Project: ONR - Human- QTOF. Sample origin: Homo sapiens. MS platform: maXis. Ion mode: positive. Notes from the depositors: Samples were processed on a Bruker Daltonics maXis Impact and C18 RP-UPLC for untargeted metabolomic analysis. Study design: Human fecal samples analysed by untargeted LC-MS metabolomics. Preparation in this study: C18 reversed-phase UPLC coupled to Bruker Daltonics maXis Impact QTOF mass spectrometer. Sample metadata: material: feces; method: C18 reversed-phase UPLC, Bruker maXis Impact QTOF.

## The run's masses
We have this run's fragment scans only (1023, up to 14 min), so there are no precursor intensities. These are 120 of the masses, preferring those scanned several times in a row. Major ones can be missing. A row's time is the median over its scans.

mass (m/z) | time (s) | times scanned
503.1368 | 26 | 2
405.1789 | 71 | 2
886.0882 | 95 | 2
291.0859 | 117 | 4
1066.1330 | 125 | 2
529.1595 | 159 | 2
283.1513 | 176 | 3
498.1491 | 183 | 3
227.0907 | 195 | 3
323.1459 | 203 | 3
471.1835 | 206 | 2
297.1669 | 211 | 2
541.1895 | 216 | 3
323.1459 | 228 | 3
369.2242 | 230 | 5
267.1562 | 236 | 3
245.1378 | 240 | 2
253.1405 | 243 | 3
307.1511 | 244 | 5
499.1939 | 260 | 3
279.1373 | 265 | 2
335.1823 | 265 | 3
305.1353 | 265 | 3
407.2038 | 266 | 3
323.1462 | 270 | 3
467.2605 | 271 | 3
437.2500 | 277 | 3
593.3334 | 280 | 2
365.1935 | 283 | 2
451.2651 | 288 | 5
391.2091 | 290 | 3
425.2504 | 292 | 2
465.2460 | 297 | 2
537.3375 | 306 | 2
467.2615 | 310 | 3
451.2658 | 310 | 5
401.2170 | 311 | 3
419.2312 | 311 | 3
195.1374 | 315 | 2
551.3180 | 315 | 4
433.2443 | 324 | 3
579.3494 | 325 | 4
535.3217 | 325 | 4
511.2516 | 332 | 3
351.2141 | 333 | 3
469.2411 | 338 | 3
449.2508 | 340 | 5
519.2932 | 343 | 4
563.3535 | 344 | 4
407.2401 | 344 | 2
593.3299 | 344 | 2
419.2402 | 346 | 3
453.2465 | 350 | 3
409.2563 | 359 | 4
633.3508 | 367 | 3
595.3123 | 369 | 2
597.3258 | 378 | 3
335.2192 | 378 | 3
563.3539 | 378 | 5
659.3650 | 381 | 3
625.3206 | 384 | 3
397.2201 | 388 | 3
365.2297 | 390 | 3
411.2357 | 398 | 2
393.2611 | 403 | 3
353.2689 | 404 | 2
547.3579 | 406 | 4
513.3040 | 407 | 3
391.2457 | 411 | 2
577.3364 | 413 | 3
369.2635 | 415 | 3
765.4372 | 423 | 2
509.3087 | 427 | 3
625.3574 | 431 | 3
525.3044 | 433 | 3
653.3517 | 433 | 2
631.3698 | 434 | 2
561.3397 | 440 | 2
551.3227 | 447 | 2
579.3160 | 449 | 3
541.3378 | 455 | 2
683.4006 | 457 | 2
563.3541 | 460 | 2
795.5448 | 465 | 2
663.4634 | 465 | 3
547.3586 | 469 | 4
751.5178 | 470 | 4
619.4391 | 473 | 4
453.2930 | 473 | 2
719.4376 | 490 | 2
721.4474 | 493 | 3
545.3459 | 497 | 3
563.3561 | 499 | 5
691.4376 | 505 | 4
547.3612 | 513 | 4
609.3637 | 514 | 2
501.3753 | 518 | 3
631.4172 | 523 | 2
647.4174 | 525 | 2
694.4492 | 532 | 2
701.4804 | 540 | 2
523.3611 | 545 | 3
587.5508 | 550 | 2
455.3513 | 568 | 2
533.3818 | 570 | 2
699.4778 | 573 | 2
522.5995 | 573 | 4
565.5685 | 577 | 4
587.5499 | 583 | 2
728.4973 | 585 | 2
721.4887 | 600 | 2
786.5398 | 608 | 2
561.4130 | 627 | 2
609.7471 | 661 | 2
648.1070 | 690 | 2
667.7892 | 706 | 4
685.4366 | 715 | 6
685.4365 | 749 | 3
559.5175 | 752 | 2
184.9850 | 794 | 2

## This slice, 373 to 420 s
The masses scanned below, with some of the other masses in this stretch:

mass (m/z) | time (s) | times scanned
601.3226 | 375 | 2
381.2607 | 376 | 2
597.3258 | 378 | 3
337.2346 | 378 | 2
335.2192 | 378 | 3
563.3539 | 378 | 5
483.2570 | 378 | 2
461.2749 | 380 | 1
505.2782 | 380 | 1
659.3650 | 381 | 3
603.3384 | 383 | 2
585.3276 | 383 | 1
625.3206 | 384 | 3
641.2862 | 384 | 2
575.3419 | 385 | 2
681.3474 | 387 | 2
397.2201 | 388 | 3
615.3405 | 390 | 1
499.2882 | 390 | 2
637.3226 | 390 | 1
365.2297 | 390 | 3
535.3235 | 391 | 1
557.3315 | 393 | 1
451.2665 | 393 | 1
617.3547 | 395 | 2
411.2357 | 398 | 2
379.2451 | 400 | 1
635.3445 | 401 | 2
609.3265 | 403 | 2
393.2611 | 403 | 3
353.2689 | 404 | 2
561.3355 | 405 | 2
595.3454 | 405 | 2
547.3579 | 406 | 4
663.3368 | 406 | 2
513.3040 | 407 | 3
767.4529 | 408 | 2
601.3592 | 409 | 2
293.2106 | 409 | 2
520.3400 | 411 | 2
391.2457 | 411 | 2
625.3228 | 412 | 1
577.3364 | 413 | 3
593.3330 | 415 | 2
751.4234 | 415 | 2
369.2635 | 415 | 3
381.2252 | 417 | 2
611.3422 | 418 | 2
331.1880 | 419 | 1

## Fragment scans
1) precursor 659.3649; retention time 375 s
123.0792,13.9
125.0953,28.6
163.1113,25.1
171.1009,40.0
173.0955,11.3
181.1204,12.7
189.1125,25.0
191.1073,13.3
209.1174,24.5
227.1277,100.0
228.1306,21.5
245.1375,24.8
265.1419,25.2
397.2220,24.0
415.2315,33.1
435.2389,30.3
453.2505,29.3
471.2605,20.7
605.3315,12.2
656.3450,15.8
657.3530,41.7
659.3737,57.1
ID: Losses from the precursor: 3 H2O to 605.3315. Small ions: 163.1113 C11H15O+. Formula: undetermined. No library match.

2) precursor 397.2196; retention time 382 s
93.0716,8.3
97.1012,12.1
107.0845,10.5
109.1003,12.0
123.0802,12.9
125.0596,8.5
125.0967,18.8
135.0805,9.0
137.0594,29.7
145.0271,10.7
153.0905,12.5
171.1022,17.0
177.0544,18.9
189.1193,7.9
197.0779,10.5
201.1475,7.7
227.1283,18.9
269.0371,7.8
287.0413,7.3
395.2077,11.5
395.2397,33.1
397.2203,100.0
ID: Small ions: 135.0805 C9H11O+, 125.0596 C7H9O2+, 123.0802 C8H11O+, 109.1003 C8H13+, 97.1012 C7H13+. Formula: undetermined. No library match.

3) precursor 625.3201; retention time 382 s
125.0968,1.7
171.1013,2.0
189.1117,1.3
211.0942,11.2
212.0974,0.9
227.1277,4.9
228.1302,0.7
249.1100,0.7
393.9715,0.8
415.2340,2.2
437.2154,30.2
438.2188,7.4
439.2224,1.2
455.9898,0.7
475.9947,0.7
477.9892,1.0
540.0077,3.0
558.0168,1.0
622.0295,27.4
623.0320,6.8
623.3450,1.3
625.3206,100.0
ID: Best ion formula, uncertain: C30H50NaO12+.
Fragment ions:
125.0968 C8H13O+
171.1013 C9H15O3+
189.1117 C9H17O4+
211.0942 C9H16NaO4+
227.1277 C12H19O4+
625.3206 C30H50NaO12+ (precursor)

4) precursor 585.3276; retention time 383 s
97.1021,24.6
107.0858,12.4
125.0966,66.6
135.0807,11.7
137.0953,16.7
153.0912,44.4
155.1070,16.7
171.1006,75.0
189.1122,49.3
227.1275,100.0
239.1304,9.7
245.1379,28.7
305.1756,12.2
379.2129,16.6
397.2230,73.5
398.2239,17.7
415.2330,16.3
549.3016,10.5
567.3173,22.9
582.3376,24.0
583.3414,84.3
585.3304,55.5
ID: Losses from the precursor: H2O to 567.3173. Small ions: 155.1070 C9H15O2+, 153.0912 C9H13O2+, 135.0807 C9H11O+, 125.0966 C8H13O+, 107.0858 C8H11+. Formula: undetermined. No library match.

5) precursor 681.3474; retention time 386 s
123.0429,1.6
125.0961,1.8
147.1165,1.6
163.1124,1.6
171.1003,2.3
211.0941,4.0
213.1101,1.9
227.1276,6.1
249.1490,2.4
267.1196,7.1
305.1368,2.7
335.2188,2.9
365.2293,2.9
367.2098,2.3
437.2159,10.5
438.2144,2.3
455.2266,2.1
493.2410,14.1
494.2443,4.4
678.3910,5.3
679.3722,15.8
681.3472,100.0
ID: Small ions: 147.1165 C11H15+, 125.0961 C8H13O+. Formula: undetermined. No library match.

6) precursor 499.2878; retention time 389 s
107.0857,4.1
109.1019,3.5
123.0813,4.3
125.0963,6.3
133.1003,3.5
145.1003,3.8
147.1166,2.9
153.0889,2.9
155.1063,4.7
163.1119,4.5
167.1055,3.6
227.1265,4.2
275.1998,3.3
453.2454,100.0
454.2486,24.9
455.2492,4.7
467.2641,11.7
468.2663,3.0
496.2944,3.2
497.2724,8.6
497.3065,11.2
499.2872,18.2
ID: Losses from the precursor: C2H6O to 453.2454. Small ions: 125.0963 C8H13O+. Formula: undetermined. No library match.

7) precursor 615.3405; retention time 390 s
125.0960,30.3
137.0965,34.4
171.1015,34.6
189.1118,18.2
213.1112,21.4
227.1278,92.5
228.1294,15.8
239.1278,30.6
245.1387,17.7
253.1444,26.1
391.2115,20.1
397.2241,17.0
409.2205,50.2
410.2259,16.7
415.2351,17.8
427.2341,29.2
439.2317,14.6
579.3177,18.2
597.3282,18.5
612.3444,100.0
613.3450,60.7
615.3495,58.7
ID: Losses from the precursor: H2O to 597.3282, 2 H2O to 579.3177. Small ions: 171.1015 C9H15O3+, 137.0965 C9H13O+, 125.0960 C8H13O+. Formula: undetermined. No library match.

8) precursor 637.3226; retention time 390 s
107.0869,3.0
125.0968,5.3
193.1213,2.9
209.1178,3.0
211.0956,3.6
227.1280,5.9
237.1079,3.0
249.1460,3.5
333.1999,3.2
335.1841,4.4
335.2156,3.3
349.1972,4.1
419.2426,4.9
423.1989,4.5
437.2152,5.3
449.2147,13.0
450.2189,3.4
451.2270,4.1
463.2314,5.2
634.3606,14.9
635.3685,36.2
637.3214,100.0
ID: Formula: undetermined. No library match.

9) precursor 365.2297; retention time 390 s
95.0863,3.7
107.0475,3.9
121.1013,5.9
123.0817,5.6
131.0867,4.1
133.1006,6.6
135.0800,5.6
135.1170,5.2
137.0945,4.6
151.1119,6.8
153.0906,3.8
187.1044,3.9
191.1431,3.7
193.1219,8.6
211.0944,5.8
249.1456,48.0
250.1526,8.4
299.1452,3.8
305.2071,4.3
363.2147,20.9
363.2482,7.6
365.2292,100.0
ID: Best ion formula, uncertain: C19H34NaO5+.
Fragment ions:
95.0863 C7H11+
107.0475 C5H8NaO+
121.1013 C9H13+
133.1006 C10H13+
135.0800 C9H11O+
135.1170 C10H15+
151.1119 C10H15O+
153.0906 C9H13O2+
191.1431 C13H19O+
193.1219 C12H17O2+
211.0944 C9H16NaO4+
249.1456 C13H22NaO3+
305.2071 C17H30NaO3+
365.2292 C19H34NaO5+ (precursor)

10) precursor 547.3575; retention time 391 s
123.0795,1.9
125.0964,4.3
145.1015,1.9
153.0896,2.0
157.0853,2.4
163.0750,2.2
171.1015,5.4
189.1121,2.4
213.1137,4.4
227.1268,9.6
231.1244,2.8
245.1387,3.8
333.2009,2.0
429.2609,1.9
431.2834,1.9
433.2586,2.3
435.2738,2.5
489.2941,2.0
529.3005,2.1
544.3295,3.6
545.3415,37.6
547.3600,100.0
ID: Small ions: 171.1015 C9H15O3+, 125.0964 C8H13O+. Formula candidates: C27H51N2O9+, score 0.36. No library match.

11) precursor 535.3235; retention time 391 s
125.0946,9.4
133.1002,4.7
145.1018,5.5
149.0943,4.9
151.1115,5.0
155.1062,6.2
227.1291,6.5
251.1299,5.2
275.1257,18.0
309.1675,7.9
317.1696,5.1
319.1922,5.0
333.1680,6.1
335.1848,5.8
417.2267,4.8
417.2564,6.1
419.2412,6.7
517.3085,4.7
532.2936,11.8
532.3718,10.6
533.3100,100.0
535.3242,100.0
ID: Best ion formula, uncertain: C28H48NaO8+.

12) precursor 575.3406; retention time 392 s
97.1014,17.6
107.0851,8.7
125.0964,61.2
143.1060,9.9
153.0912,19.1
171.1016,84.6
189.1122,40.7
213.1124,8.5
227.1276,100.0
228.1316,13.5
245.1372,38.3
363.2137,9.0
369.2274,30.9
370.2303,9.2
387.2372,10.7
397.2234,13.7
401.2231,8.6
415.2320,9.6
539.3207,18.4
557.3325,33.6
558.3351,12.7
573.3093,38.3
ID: Best ion formula, uncertain: C29H51O11+.
Fragment ions:
97.1014 C7H13+
107.0851 C8H11+
125.0964 C8H13O+
143.1060 C8H15O2+
153.0912 C9H13O2+
171.1016 C9H15O3+
189.1122 C9H17O4+
213.1124 C11H17O4+
227.1276 C12H19O4+
245.1372 C12H21O5+
369.2274 C20H33O6+
387.2372 C20H35O7+
415.2320 C21H35O8+
539.3207 C29H47O9+
557.3325 C29H49O10+

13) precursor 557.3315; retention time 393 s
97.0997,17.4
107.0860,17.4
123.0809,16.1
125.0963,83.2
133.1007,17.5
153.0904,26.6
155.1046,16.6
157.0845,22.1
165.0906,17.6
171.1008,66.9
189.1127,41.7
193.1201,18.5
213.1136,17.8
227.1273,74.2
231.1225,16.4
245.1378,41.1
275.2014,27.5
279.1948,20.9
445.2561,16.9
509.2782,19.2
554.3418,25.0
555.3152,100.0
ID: Best ion formula, uncertain: C29H49O10+. This ion alone may not settle the call.
Fragment ions:
107.0860 C8H11+
123.0809 C8H11O+
125.0963 C8H13O+
133.1007 C10H13+
153.0904 C9H13O2+
165.0906 C10H13O2+
171.1008 C9H15O3+
189.1127 C9H17O4+
227.1273 C12H19O4+
231.1225 C11H19O5+
245.1378 C12H21O5+
279.1948 C17H27O3+
445.2561 C26H37O6+

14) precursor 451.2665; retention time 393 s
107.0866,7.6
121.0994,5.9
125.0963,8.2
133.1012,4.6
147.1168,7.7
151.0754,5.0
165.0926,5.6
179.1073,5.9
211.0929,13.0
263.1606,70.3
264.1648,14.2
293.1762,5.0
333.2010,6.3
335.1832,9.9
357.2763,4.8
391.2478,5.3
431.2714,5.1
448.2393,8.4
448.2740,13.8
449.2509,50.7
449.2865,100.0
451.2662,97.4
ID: Small ions: 151.0754 C9H11O2+, 147.1168 C11H15+, 125.0963 C8H13O+. Formula: undetermined. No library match.

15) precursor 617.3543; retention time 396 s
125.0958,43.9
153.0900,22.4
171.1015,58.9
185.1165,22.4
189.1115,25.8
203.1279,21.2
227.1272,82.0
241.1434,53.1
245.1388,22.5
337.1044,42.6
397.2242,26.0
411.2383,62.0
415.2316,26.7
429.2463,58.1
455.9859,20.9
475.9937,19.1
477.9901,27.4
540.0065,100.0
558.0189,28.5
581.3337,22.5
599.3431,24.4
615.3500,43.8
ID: The ion is C31H53O12+.
Fragment ions:
125.0958 C8H13O+
153.0900 C9H13O2+
171.1015 C9H15O3+
185.1165 C10H17O3+
189.1115 C9H17O4+
203.1279 C10H19O4+
227.1272 C12H19O4+
241.1434 C13H21O4+
245.1388 C12H21O5+
411.2383 C22H35O7+
415.2316 C21H35O8+
429.2463 C22H37O8+
581.3337 C31H49O10+
599.3431 C31H51O11+

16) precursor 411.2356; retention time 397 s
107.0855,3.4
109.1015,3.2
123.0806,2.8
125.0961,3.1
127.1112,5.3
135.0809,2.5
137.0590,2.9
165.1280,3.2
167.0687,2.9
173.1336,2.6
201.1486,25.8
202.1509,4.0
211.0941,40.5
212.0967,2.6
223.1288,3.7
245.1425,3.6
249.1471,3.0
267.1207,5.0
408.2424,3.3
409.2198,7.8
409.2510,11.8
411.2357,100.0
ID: Best ion formula, uncertain: C20H36NaO7+.
Fragment ions:
107.0855 C8H11+
109.1015 C8H13+
123.0806 C8H11O+
125.0961 C8H13O+
127.1112 C8H15O+
135.0809 C9H11O+
137.0590 C8H9O2+
165.1280 C11H17O+
201.1486 C11H21O3+
211.0941 C9H16NaO4+
267.1207 C12H20NaO5+
411.2357 C20H36NaO7+ (precursor)

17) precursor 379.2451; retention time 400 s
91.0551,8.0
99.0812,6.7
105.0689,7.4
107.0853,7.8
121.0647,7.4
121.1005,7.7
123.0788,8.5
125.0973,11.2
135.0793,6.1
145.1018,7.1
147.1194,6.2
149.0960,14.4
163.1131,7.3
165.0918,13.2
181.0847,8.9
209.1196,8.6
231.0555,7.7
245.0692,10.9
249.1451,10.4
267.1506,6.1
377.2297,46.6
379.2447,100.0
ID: Best ion formula, uncertain: C20H36NaO5+.

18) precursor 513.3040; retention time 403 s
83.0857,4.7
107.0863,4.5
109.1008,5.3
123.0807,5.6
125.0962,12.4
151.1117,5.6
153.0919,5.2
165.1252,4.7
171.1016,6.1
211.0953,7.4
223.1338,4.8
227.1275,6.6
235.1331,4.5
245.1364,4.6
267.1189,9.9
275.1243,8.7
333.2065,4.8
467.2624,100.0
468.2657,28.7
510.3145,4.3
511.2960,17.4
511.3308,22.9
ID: Losses from the precursor: C2H6O to 467.2624. Small ions: 171.1016 C9H15O3+, 151.1117 C10H15O+, 125.0962 C8H13O+, 123.0807 C8H11O+, 109.1008 C8H13+. Formula: undetermined. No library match.

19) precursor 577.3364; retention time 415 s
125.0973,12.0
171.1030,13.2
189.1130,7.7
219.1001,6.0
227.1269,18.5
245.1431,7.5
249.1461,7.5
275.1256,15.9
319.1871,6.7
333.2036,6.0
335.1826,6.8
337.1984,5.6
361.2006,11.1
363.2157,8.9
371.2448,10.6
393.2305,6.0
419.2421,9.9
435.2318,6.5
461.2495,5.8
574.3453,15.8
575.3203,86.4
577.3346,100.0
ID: Formula: undetermined. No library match.

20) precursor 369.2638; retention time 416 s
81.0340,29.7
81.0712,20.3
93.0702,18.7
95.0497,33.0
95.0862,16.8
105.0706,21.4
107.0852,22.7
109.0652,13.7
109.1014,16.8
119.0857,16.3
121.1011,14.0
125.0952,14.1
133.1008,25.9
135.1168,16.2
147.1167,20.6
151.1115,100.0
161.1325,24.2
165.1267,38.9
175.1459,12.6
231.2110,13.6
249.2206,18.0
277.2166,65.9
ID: Probably MG 18:3;O, C21H36O5, as [M+H]+.
Fragment ions:
81.0340 C5H5O+
93.0702 C7H9+
95.0497 C6H7O+
95.0862 C7H11+
105.0706 C8H9+
107.0852 C8H11+
109.0652 C7H9O+
109.1014 C8H13+
119.0857 C9H11+
121.1011 C9H13+
125.0952 C8H13O+
133.1008 C10H13+
135.1168 C10H15+
147.1167 C11H15+
151.1115 C10H15O+
161.1325 C12H17+
165.1267 C11H17O+
231.2110 C17H27+
249.2206 C17H29O+
277.2166 C18H29O2+

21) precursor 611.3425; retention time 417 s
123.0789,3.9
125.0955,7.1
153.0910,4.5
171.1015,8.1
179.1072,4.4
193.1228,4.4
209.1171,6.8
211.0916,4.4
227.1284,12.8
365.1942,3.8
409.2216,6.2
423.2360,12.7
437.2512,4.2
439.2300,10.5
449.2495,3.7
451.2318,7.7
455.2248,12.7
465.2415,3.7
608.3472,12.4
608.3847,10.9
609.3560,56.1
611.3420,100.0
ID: Small ions: 171.1015 C9H15O3+. Formula: undetermined. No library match.

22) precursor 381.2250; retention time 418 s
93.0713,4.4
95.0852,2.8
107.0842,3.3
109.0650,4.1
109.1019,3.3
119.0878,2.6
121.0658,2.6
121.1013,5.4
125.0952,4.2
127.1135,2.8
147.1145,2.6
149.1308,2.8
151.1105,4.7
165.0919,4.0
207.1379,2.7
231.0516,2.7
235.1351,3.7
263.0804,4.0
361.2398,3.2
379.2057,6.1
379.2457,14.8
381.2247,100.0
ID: The ion is C19H34NaO6+. This ion alone may not settle the call.

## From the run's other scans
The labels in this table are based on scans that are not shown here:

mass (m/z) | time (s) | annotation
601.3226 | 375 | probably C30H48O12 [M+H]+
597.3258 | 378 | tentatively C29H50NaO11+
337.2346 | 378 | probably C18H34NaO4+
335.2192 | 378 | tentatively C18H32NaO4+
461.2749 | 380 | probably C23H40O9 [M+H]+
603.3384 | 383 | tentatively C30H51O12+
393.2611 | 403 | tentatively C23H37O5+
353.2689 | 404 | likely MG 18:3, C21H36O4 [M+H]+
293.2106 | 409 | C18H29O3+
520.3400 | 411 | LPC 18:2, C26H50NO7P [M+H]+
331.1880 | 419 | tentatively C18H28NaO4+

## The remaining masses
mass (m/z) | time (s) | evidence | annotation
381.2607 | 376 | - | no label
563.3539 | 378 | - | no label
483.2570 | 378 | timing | probably [M+Na]+ of the molecule that gives 461.2749 (C23H40O9)
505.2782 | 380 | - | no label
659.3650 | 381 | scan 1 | no label
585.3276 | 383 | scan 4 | no label
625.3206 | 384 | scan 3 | tentatively C30H50NaO12+
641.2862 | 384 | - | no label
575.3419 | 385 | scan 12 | tentatively C29H51O11+
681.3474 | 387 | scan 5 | no label
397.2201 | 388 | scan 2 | no label
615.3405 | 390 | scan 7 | no label
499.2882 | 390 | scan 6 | no label
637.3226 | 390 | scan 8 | no label
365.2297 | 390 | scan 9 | tentatively C19H34NaO5+
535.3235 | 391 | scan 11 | tentatively C28H48NaO8+
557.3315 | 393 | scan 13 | tentatively C29H49O10+
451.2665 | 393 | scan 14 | no label
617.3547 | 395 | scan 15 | C31H53O12+
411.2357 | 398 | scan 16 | tentatively C20H36NaO7+
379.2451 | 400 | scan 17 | tentatively C20H36NaO5+
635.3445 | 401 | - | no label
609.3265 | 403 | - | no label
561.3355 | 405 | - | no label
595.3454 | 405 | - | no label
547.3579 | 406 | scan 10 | no label
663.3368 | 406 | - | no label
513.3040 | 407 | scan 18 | no label
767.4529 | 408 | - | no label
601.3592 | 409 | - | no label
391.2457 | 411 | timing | probably [M+Na]+ of the molecule that gives 369.2635 (likely MG 18:3;O)
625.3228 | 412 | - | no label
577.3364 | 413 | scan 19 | no label
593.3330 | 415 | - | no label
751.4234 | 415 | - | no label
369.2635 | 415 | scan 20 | likely MG 18:3;O, C21H36O5 [M+H]+
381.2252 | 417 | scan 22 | probably C19H34NaO6+
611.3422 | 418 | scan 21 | no label

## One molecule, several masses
- At 380 s, 2 masses probably come from one molecule, C23H40O9: 461.2749 [M+H]+ and 483.2570 [M+Na]+.
- At 415 s, 2 masses probably come from one molecule, likely MG 18:3;O (C21H36O5): 369.2635 [M+H]+ and 391.2457 [M+Na]+.